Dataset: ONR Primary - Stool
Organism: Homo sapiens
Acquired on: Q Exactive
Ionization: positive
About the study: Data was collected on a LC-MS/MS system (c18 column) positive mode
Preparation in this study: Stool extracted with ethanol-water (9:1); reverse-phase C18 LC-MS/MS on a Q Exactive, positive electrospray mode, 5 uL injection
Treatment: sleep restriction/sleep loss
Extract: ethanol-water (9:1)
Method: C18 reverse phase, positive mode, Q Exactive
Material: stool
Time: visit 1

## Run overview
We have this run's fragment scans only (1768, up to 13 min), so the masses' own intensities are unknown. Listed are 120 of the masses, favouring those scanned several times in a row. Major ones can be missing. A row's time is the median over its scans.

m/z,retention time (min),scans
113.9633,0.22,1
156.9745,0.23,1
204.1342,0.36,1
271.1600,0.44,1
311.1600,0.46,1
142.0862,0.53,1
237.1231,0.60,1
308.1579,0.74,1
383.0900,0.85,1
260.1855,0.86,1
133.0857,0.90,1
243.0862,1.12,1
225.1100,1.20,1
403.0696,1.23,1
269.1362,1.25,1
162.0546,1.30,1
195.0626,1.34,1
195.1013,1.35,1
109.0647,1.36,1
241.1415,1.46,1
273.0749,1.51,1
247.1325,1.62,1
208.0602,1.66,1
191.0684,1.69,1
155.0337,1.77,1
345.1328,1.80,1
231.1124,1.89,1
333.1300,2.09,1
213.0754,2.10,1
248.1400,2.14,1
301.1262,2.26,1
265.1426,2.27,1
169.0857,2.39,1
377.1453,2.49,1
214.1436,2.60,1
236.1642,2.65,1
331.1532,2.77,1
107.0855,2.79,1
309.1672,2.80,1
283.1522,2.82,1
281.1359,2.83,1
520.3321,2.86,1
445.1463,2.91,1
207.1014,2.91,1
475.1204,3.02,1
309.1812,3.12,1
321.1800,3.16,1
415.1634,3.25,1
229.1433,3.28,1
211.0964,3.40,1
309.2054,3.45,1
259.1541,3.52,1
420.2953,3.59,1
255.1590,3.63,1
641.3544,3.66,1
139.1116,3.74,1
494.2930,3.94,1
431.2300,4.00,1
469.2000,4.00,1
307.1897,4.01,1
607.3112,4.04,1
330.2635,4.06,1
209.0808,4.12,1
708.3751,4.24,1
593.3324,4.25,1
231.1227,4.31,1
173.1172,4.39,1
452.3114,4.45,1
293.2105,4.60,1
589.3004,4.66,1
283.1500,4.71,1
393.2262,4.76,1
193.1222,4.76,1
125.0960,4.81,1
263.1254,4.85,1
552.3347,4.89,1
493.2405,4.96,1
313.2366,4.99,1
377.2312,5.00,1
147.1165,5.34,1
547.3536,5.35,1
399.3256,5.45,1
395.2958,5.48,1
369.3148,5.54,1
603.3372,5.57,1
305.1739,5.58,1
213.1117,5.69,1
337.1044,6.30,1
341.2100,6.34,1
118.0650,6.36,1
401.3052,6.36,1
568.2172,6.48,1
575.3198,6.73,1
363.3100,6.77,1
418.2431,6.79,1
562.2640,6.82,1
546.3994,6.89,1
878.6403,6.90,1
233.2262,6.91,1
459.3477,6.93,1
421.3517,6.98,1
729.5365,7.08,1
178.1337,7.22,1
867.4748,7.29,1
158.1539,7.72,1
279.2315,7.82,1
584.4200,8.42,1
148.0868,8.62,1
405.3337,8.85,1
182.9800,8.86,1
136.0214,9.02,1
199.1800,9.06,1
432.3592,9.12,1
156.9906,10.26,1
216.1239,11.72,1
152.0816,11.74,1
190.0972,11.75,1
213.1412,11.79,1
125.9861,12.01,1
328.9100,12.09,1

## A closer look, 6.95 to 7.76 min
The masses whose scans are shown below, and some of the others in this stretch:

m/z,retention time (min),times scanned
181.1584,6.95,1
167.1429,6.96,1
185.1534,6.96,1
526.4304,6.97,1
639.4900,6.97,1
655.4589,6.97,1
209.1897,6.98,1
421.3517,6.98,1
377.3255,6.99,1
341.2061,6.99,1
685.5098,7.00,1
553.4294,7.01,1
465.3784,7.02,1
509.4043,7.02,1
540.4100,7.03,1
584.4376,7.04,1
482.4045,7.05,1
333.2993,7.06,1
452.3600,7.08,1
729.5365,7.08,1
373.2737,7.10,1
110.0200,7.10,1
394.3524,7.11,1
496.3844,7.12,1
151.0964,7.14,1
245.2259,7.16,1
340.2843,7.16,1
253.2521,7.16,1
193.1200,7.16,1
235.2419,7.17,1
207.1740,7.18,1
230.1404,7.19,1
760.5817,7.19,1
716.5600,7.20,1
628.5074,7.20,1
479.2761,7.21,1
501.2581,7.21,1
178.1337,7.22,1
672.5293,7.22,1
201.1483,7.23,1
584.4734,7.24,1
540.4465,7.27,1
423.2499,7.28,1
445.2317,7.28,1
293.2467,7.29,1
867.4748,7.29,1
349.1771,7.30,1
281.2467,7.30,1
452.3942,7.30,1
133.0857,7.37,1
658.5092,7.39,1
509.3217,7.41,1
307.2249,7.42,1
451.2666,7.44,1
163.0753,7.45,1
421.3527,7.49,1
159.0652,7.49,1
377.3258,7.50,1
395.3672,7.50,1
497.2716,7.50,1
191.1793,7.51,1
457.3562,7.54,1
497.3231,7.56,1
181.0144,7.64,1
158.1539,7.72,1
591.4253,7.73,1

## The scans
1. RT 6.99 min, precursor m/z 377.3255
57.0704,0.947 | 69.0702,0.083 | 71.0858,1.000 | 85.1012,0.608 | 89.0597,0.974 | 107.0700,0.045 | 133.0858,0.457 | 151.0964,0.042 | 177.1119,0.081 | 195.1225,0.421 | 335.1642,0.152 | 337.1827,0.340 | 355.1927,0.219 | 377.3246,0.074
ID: Tentatively 2-[2-[2-(2-tridecoxyethoxy)ethoxy]ethoxy]ethanol, CCCCCCCCCCCCCOCCOCCOCCOCCO or a related isomer (C21H44O5, [M+H]+). Estimated probability 0.57. Likely class: Organooxygen compounds.
Assigned peaks: 57.0704 = C4H9+; 69.0702 = C5H9+; 71.0858 = C5H11+; 85.1012 = C6H13+; 107.0700 = C4H11O3+; 151.0964 = C6H15O4+; 195.1225 = C8H19O5+; 377.3246 = precursor

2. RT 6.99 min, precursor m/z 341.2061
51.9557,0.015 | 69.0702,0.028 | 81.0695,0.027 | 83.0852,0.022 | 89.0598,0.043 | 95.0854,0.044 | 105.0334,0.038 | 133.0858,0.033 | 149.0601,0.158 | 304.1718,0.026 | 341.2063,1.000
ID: Small ions: 133.0858 C6H13O3+, 95.0854 C7H11+, 89.0598 C4H9O2+, 83.0852 C6H11+, 81.0695 C6H9+, 69.0702 C5H9+. Commonly read as 133.0858 (polyethylene glycol unit), 89.0598 (polyethylene glycol unit), though other structures fit. No formula scored well. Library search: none.

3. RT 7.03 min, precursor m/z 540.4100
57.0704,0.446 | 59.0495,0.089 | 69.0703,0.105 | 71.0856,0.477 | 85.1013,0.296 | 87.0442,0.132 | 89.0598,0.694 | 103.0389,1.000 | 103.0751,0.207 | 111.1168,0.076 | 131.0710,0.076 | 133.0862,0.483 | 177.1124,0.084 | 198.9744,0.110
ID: Tentatively CCCCCCCCCCCCCOCCOCCOCCOCCOCCOCCOCC(=O)O or a related isomer (C27H54O9, [M+NH4]+). Estimated probability 0.65. Likely class: Carboxylic acids and derivatives.
Assigned peaks: 57.0704 = C4H9+; 59.0495 = C3H7O+; 69.0703 = C5H9+; 71.0856 = C5H11+; 85.1013 = C6H13+; 87.0442 = C4H7O2+; 89.0598 = C4H9O2+; 103.0389 = C4H7O3+; 103.0751 = C5H11O2+; 111.1168 = C8H15+; 131.0710 = C6H11O3+; 133.0862 = C6H13O3+; 177.1124 = C8H17O4+

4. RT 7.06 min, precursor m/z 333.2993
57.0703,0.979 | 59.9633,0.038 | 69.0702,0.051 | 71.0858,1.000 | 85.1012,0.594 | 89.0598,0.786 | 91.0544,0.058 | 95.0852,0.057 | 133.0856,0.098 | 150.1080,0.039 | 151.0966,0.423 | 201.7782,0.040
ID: Tentatively 2-[2-(2-tridecoxyethoxy)ethoxy]ethanol, CCCCCCCCCCCCCOCCOCCOCCO or a related isomer (C19H40O4, [M+H]+). Estimated probability 0.64. Likely class: Organooxygen compounds.
Assigned peaks: 57.0703 = C4H9+; 69.0702 = C5H9+; 71.0858 = C5H11+; 85.1012 = C6H13+; 91.0544 = C7H7+; 95.0852 = C7H11+; 151.0966 = C6H15O4+

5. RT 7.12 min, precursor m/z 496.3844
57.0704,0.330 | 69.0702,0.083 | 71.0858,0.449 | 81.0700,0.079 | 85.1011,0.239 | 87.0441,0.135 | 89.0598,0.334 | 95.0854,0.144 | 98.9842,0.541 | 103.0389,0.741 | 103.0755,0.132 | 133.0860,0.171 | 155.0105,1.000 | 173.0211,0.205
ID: Likely formula C25H50O8 ([M+NH4]+, ion C25H54NO8+). Estimated probability 0.81.
Chance of each structure for C25H50O8 [M+NH4]+: CCCCCCCCCCCCCOCCOCCOCCOCCOCCOCC(=O)O, p=0.11; CCCCCCCCCCCCCOC(=O)COCCOCCOCCOCCOCCO (in silico), p=0.07; something else, p=0.82
Assigned peaks: 57.0704 = C4H9+; 69.0702 = C5H9+; 71.0858 = C5H11+; 81.0700 = C6H9+; 85.1011 = C6H13+; 87.0441 = C4H7O2+; 89.0598 = C4H9O2+; 95.0854 = C7H11+; 103.0389 = C4H7O3+; 103.0755 = C5H11O2+; 133.0860 = C6H13O3+

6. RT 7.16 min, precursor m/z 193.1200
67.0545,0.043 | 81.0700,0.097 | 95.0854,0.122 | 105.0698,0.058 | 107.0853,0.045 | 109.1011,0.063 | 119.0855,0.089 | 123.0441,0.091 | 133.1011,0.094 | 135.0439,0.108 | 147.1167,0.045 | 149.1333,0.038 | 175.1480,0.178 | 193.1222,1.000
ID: Ion formula C12H17O2+; adduct and structure open. Estimated probability 0.92.
Assigned peaks: 67.0545 = C5H7+; 81.0700 = C6H9+; 95.0854 = C7H11+ (C5H6O2 lost); 105.0698 = C8H9+ (C4H8O2 lost); 107.0853 = C8H11+ (C4H6O2 lost); 109.1011 = C8H13+ (C4H4O2 lost); 119.0855 = C9H11+ (C3H6O2 lost); 123.0441 = C7H7O2+ (C5H10 lost); 133.1011 = C10H13+ (C2H4O2 lost); 135.0439 = C8H7O2+ (C4H10 lost); 147.1167 = C11H15+ (CH2O2 lost); 149.1333 = C11H17+ (CO2 lost); 193.1222 = precursor

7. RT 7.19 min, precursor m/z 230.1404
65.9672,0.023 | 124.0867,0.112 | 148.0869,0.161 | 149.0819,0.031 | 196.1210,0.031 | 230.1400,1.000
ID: Ion formula C12H16N5+; adduct and structure open. A better scan would help confirm this. Estimated probability 0.92.
Assigned peaks: 124.0867 = C6H10N3+; 148.0869 = C8H10N3+ (C4H6N2 lost); 149.0819 = C7H9N4+ (C5H7N lost); 230.1400 = precursor

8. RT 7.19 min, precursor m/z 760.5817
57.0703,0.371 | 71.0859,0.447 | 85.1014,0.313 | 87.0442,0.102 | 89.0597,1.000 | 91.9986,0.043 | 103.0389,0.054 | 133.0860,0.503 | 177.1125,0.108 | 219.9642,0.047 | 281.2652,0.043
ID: Small ions: 133.0860 C6H13O3+, 103.0389 C4H7O3+, 89.0597 C4H9O2+, 87.0442 C4H7O2+, 85.1014 C6H13+, 71.0859 C5H11+, 57.0703 C4H9+. Commonly read as 133.0860 (polyethylene glycol unit), 89.0597 (polyethylene glycol unit), though other structures fit. No formula scored well. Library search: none.

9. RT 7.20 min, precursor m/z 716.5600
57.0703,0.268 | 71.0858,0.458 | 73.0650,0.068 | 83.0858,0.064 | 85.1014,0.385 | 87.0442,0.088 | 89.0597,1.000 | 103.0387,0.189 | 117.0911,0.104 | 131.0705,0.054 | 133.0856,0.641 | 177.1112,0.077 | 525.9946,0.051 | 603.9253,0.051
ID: Small ions: 133.0856 C6H13O3+, 131.0705 C6H11O3+, 117.0911 C6H13O2+, 103.0387 C4H7O3+, 89.0597 C4H9O2+, 87.0442 C4H7O2+, 85.1014 C6H13+, 83.0858 C6H11+, 73.0650 C4H9O+, 71.0858 C5H11+, 57.0703 C4H9+. Commonly read as 133.0856 (polyethylene glycol unit), 89.0597 (polyethylene glycol unit), though other structures fit. No formula scored well. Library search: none.

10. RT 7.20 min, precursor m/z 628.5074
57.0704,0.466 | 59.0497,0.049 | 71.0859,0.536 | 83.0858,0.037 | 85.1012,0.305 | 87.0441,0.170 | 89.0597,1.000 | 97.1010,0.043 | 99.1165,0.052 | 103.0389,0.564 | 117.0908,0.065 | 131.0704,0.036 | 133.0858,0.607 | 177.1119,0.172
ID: Small ions: 133.0858 C6H13O3+, 117.0908 C6H13O2+, 103.0389 C4H7O3+, 99.1165 C7H15+, 89.0597 C4H9O2+, 87.0441 C4H7O2+, 85.1012 C6H13+, 71.0859 C5H11+, 57.0704 C4H9+. Commonly read as 133.0858 (polyethylene glycol unit), 89.0597 (polyethylene glycol unit), though other structures fit. No formula scored well. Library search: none.

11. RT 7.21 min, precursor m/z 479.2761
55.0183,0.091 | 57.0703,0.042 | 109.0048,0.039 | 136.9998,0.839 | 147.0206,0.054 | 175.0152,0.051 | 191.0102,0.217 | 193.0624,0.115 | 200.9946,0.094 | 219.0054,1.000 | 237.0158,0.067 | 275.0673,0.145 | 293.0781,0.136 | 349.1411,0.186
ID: Formula candidates: C23H44O8P+ 0.69. If right, neutral C23H43O8P, [M+H]+. If C23H44O8P+: assigned product ions: 349.1411 C15H26O7P+, 293.0781 C11H18O7P+, 237.0158 C7H10O7P+, 219.0054 C7H8O6P+, 200.9946 C7H6O5P+, 193.0624 C7H14O4P+, 191.0102 C6H8O5P+, 175.0152 C6H8O4P+, 147.0206 C5H8O3P+, 136.9998 C3H6O4P+, 57.0703 C4H9+, 55.0183 C3H3O+. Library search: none.

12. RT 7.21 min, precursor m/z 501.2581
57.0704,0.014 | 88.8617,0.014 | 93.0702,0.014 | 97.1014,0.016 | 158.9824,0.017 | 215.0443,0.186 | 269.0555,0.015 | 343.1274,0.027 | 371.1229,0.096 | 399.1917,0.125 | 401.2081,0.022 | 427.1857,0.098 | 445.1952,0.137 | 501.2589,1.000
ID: Mass differences fit C4H8 to 445.1952. Small ions: 97.1014 C7H13+, 93.0702 C7H9+, 57.0704 C4H9+. Formula candidates: C23H43NaO8P+ 0.41. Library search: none.

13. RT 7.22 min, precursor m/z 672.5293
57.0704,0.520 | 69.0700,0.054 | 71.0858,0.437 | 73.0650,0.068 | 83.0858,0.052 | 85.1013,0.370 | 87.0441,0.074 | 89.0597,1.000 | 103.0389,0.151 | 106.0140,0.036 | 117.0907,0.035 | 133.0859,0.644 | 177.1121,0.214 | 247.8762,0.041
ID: Small ions: 133.0859 C6H13O3+, 103.0389 C4H7O3+, 89.0597 C4H9O2+, 87.0441 C4H7O2+, 85.1013 C6H13+, 83.0858 C6H11+, 73.0650 C4H9O+, 71.0858 C5H11+, 69.0700 C5H9+, 57.0704 C4H9+. Commonly read as 133.0859 (polyethylene glycol unit), 89.0597 (polyethylene glycol unit), though other structures fit. No formula scored well. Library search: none.

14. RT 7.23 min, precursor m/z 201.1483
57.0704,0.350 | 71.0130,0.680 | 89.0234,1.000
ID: Likely formula C11H20O3 ([M+H]+, ion C11H21O3+). Estimated probability 0.88.
Chance of each structure for C11H20O3 [M+H]+: octyl 3-oxopropanoate, CCCCCCCCOC(=O)CC=O, p=0.11; butyl 3-butoxyprop-2-enoate, CCCCOC=CC(=O)OCCCC, p=0.09; something else, p=0.80
Assigned peaks: 57.0704 = C4H9+; 71.0130 = C3H3O2+; 89.0234 = C3H5O3+

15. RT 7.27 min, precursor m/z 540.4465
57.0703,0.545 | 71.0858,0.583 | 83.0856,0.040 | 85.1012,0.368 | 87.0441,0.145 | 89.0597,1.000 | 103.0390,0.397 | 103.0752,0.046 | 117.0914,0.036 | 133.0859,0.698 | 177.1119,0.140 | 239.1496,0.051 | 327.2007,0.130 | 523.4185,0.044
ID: Tentatively CCCCCCCCCCCCCCOCCOCCOCCOCCOCCOCCOCCO or a related isomer (C28H58O8, [M+NH4]+). Estimated probability 0.52. Likely class: Organooxygen compounds.
Chance of each structure for C28H58O8 [M+NH4]+: CCCCCCCCCCCCCCOCCOCCOCCOCCOCCOCCOCCO, p=0.44; something else, p=0.56
Assigned peaks: 57.0703 = C4H9+; 71.0858 = C5H11+; 85.1012 = C6H13+; 87.0441 = C4H7O2+; 103.0390 = C4H7O3+; 103.0752 = C5H11O2+; 239.1496 = C10H23O6+; 327.2007 = C14H31O8+; 523.4185 = C28H59O8+ (NH3 lost)

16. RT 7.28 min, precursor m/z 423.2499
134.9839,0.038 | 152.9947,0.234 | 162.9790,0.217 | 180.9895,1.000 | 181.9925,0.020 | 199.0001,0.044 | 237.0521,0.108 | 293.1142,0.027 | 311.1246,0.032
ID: Tentatively dibutyl 2-dibutoxyphosphorylbutanedioate, CCCCOC(=O)CC(C(=O)OCCCC)P(=O)(OCCCC)OCCCC (C20H39O7P, [M+H]+). Estimated probability 0.64. Likely class: Organic phosphonic acids and derivatives.
Chance of each structure for C20H39O7P [M+H]+: dibutyl 2-dibutoxyphosphorylbutanedioate, CCCCOC(=O)CC(C(=O)OCCCC)P(=O)(OCCCC)OCCCC, p=0.64; something else, p=0.36
Assigned peaks: 152.9947 = C3H6O5P+; 162.9790 = C4H4O5P+; 180.9895 = C4H6O6P+; 199.0001 = C4H8O7P+; 237.0521 = C8H14O6P+

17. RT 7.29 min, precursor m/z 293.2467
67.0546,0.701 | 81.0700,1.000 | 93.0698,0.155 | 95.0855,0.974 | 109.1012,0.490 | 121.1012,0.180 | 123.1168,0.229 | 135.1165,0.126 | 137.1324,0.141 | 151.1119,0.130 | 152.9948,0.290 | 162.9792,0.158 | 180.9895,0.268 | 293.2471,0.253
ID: Tentatively the lipid FA 18:3 methyl ester (C19H32O2, [M+H]+). Estimated probability 0.84.
Assigned peaks: 67.0546 = C5H7+; 81.0700 = C6H9+; 93.0698 = C7H9+; 95.0855 = C7H11+; 109.1012 = C8H13+; 121.1012 = C9H13+; 123.1168 = C9H15+; 135.1165 = C10H15+; 137.1324 = C10H17+; 151.1119 = C10H15O+; 293.2471 = precursor

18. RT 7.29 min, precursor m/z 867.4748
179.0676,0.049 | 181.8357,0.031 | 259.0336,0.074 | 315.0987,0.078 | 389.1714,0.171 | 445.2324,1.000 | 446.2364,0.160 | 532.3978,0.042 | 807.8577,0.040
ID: Elutes with scan 16, and together they fit one molecule, C20H39O7P, as [M+H]+ there and [2M+Na]+ here. The ion is then C40H78NaO14P2+.
Assigned peaks: 179.0676 = C8H12NaO3+; 259.0336 = C8H13NaO6P+; 445.2324 = C20H39NaO7P+

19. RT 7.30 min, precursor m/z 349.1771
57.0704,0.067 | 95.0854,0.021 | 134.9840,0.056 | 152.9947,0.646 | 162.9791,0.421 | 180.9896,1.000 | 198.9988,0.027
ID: Best ion formula, uncertain: C16H30O6P+. This ion alone may not settle the call. Estimated probability 0.90.
Assigned peaks: 57.0704 = C4H9+; 134.9840 = C3H4O4P+; 152.9947 = C3H6O5P+; 162.9791 = C4H4O5P+; 180.9896 = C4H6O6P+

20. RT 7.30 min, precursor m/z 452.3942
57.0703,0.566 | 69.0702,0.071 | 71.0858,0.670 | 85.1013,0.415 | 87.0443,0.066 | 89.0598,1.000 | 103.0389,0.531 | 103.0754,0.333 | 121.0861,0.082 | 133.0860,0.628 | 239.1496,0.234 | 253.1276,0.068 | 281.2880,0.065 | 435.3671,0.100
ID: Tentatively CCCCCCCCCCCCCCOCCOCCOCCOCCOCCO or a related isomer (C24H50O6, [M+NH4]+). Estimated probability 0.55. Likely class: Organooxygen compounds.
Assigned peaks: 57.0703 = C4H9+; 69.0702 = C5H9+; 71.0858 = C5H11+; 85.1013 = C6H13+; 87.0443 = C4H7O2+; 103.0389 = C4H7O3+; 103.0754 = C5H11O2+; 121.0861 = C5H13O3+; 239.1496 = C10H23O6+; 435.3671 = C24H51O6+ (NH3 lost)

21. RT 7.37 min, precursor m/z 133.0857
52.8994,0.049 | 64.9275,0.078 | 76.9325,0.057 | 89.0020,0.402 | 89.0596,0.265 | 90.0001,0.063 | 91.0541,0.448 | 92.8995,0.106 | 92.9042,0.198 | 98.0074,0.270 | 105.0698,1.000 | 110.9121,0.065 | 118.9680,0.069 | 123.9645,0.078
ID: Best ion formula, uncertain: C6H13O3+. Possibly formed in the source. Some main peaks are unassigned, so the spectrum may be mixed.

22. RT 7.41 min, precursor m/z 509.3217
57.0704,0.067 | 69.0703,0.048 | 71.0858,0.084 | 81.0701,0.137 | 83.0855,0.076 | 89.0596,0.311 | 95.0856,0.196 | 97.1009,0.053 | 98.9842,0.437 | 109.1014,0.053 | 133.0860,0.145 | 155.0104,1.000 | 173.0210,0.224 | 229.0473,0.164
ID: Tentatively the lipid LPG O-19:2 (C25H49O8P, [M+H]+). Estimated probability 0.56.
Assigned peaks: 57.0704 = C4H9+; 69.0703 = C5H9+; 71.0858 = C5H11+; 81.0701 = C6H9+; 83.0855 = C6H11+; 89.0596 = C4H9O2+; 95.0856 = C7H11+; 97.1009 = C7H13+; 98.9842 = H4O4P+; 109.1014 = C8H13+; 133.0860 = C6H13O3+; 155.0104 = C3H8O5P+; 173.0210 = C3H10O6P+; 229.0473 = C6H14O7P+

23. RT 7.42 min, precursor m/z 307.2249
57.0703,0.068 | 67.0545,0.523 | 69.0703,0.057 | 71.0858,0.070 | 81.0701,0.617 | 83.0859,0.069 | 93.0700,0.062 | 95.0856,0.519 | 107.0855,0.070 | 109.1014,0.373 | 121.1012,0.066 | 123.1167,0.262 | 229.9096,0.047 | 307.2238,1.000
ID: Best ion formula, uncertain: C17H32NaO3+. This ion alone may not settle the call. Estimated probability 0.83.
Assigned peaks: 57.0703 = C4H9+; 67.0545 = C5H7+; 69.0703 = C5H9+; 71.0858 = C5H11+; 81.0701 = C6H9+; 83.0859 = C6H11+; 93.0700 = C7H9+; 95.0856 = C7H11+; 107.0855 = C8H11+; 109.1014 = C8H13+; 121.1012 = C9H13+; 123.1167 = C9H15+; 307.2238 = precursor

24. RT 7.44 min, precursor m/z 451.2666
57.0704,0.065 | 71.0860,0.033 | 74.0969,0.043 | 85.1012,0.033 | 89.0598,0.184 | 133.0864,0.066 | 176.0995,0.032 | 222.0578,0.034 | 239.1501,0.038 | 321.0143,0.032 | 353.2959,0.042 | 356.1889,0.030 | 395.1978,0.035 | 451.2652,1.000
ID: Small ions: 133.0864 C6H13O3+, 89.0598 C4H9O2+, 85.1012 C6H13+, 74.0969 C4H12N+, 71.0860 C5H11+, 57.0704 C4H9+. Commonly read as 133.0864 (polyethylene glycol unit), 89.0598 (polyethylene glycol unit), though other structures fit. No formula scored well. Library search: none.

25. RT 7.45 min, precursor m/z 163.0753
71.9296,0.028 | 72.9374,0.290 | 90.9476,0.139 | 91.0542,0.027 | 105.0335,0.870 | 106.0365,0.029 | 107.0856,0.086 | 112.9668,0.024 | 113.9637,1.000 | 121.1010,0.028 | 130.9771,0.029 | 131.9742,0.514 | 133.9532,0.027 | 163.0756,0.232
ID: Ion formula C10H11O2+; adduct and structure open. Some main peaks are unassigned, so the spectrum may be mixed.

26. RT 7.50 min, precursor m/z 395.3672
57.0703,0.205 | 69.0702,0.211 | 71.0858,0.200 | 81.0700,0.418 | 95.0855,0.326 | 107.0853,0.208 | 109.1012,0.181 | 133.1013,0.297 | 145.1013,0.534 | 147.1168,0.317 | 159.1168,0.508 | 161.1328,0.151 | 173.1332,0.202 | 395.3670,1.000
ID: Likely formula C29H50O2 ([M+H-2H2O]+, ion C29H47+). Estimated probability 0.86. Likely class: Steroids and steroid derivatives.
Assigned peaks: 57.0703 = C4H9+; 69.0702 = C5H9+; 71.0858 = C5H11+; 81.0700 = C6H9+; 95.0855 = C7H11+; 107.0853 = C8H11+; 109.1012 = C8H13+; 133.1013 = C10H13+; 145.1013 = C11H13+; 147.1168 = C11H15+; 159.1168 = C12H15+; 161.1328 = C12H17+; 173.1332 = C13H17+; 395.3670 = precursor

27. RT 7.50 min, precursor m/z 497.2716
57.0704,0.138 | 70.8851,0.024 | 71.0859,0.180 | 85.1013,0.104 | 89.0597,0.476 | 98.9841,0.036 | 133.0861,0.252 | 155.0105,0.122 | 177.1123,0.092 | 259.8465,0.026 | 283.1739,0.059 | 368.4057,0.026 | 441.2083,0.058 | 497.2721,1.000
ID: Likely formula C24H42O9 ([M+Na]+, ion C24H42NaO9+). Estimated probability 0.88.
Assigned peaks: 57.0704 = C4H9+; 71.0859 = C5H11+; 85.1013 = C6H13+; 89.0597 = C4H9O2+; 133.0861 = C6H13O3+; 177.1123 = C8H17O4+; 441.2083 = C20H34NaO9+ (C4H8 lost); 497.2721 = precursor

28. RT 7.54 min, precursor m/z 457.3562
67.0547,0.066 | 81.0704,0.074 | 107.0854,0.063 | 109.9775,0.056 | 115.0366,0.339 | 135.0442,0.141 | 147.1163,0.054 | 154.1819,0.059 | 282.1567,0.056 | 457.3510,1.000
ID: Small ions: 147.1163 C11H15+, 107.0854 C8H11+, 81.0704 C6H9+, 67.0547 C5H7+. No formula scored well. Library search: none.

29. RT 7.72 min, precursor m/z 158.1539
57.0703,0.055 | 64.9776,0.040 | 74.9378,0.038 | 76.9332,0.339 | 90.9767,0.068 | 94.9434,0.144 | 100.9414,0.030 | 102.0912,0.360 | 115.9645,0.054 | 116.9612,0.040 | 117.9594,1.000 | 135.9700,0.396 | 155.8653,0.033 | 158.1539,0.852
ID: Best ion formula, uncertain: C9H20NO+. Some main peaks are unassigned, so the spectrum may be mixed.

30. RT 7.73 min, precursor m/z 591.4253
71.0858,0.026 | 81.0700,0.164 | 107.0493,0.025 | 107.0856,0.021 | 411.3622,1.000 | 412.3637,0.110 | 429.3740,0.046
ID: Tentatively CCC(CCC(C)C1CCC2C3C(=O)C=C4CC(OC5OC(CO)C(O)C(O)C5O)CCC4(C)C3CCC12C)C(C)C or a related isomer (C35H58O7, [M+H]+). Estimated probability 0.66. Likely class: Steroids and steroid derivatives.
Assigned peaks: 81.0700 = C6H9+; 411.3622 = C29H47O+; 429.3740 = C29H49O2+

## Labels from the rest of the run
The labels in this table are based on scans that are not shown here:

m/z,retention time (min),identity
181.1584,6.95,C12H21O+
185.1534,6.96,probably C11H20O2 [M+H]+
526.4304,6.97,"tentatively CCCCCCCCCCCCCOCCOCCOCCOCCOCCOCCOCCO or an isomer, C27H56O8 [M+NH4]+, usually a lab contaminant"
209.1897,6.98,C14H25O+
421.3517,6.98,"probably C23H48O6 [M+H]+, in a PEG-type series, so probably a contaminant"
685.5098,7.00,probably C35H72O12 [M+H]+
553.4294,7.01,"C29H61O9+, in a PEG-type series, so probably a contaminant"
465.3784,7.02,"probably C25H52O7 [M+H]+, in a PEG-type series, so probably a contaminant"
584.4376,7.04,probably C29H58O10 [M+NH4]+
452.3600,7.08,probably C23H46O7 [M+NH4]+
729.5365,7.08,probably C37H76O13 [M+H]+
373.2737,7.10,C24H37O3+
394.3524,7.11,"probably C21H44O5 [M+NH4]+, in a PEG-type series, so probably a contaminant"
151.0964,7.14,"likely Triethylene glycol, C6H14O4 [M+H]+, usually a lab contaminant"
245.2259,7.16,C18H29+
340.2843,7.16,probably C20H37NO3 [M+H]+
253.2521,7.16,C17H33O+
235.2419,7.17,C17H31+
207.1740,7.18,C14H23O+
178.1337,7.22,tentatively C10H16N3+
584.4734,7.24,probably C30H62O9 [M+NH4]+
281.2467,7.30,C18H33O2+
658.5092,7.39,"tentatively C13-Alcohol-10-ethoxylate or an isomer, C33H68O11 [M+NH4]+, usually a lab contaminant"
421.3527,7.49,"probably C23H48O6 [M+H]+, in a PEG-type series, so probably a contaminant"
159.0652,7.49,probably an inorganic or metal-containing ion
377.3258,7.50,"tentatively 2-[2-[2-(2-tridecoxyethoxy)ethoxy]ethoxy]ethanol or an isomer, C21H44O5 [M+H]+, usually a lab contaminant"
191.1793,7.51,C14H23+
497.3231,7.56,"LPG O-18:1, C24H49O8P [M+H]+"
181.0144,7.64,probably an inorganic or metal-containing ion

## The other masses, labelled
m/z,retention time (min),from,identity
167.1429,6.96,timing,probably [M+H-H2O]+ of the molecule that gives 185.1534 (C11H20O2)
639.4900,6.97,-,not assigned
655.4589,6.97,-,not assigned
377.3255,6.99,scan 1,"tentatively 2-[2-[2-(2-tridecoxyethoxy)ethoxy]ethoxy]ethanol or an isomer, C21H44O5 [M+H]+, usually a lab contaminant"
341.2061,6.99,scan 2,not assigned
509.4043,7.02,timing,"probably [M+H]+ of the molecule that gives 526.4304 (tentatively CCCCCCCCCCCCCOCCOCCOCCOCCOCCOCCOCCO or an isomer), usually a lab contaminant"
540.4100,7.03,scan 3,"tentatively CCCCCCCCCCCCCOCCOCCOCCOCCOCCOCCOCC(=O)O or an isomer, C27H54O9 [M+NH4]+, usually a lab contaminant"
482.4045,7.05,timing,"probably [M+NH4]+ of the molecule that gives 465.3784 (C25H52O7), in a PEG-type series, so probably a contaminant"
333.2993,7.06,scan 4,"tentatively 2-[2-(2-tridecoxyethoxy)ethoxy]ethanol or an isomer, C19H40O4 [M+H]+, usually a lab contaminant"
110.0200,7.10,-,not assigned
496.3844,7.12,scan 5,probably C25H50O8 [M+NH4]+
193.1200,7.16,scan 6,C12H17O2+
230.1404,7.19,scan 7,probably C12H16N5+
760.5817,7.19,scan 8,not assigned
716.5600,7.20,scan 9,not assigned
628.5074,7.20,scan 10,not assigned
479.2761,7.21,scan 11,not assigned
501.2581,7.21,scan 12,not assigned
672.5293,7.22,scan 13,not assigned
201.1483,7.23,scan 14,probably C11H20O3 [M+H]+
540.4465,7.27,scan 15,"tentatively CCCCCCCCCCCCCCOCCOCCOCCOCCOCCOCCOCCO or an isomer, C28H58O8 [M+NH4]+, usually a lab contaminant"
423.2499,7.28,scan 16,"tentatively dibutyl 2-dibutoxyphosphorylbutanedioate, C20H39O7P [M+H]+, usually a lab contaminant"
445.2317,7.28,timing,"probably [M+Na]+ of the molecule that gives 423.2499 (tentatively dibutyl 2-dibutoxyphosphorylbutanedioate), usually a lab contaminant"
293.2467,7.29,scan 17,"tentatively FA 18:3 methyl ester, C19H32O2 [M+H]+"
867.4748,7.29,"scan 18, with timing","probably [2M+Na]+ of the molecule that gives 423.2499 (tentatively dibutyl 2-dibutoxyphosphorylbutanedioate), usually a lab contaminant"
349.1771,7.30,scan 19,tentatively C16H30O6P+
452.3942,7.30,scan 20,"tentatively CCCCCCCCCCCCCCOCCOCCOCCOCCOCCO or an isomer, C24H50O6 [M+NH4]+, usually a lab contaminant"
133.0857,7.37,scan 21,tentatively C6H13O3+ (the spectrum may be mixed)
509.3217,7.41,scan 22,"tentatively LPG O-19:2, C25H49O8P [M+H]+"
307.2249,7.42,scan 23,tentatively C17H32NaO3+
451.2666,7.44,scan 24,not assigned
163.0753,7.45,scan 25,probably C10H11O2+ (the spectrum may be mixed)
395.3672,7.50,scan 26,probably C29H50O2 [M+H-2H2O]+
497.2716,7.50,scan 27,probably C24H42O9 [M+Na]+
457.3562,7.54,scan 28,not assigned
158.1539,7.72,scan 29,tentatively C9H20NO+ (the spectrum may be mixed)
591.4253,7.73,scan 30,"tentatively CCC(CCC(C)C1CCC2C3C(=O)C=C4CC(OC5OC(CO)C(O)C(O)C5O)CCC4(C)C3CCC12C)C(C)C or an isomer, C35H58O7 [M+H]+"

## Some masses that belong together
- At 6.96 min, 2 masses probably come from one molecule, C11H20O2: 185.1534 [M+H]+ and 167.1429 [M+H-H2O]+.
- At 6.97 min, 2 masses probably come from one molecule, tentatively CCCCCCCCCCCCCOCCOCCOCCOCCOCCOCCOCCO or an isomer (C27H56O8), usually a lab contaminant: 526.4304 [M+NH4]+ and 509.4043 [M+H]+.
- At 7.02 min, 2 masses probably come from one molecule, C25H52O7, in a PEG-type series, so probably a contaminant: 465.3784 [M+H]+ and 482.4045 [M+NH4]+.
- At 7.28 min, 3 masses probably come from one molecule, tentatively dibutyl 2-dibutoxyphosphorylbutanedioate (C20H39O7P), usually a lab contaminant: 423.2499 [M+H]+, 445.2317 [M+Na]+ and 867.4748 [2M+Na]+.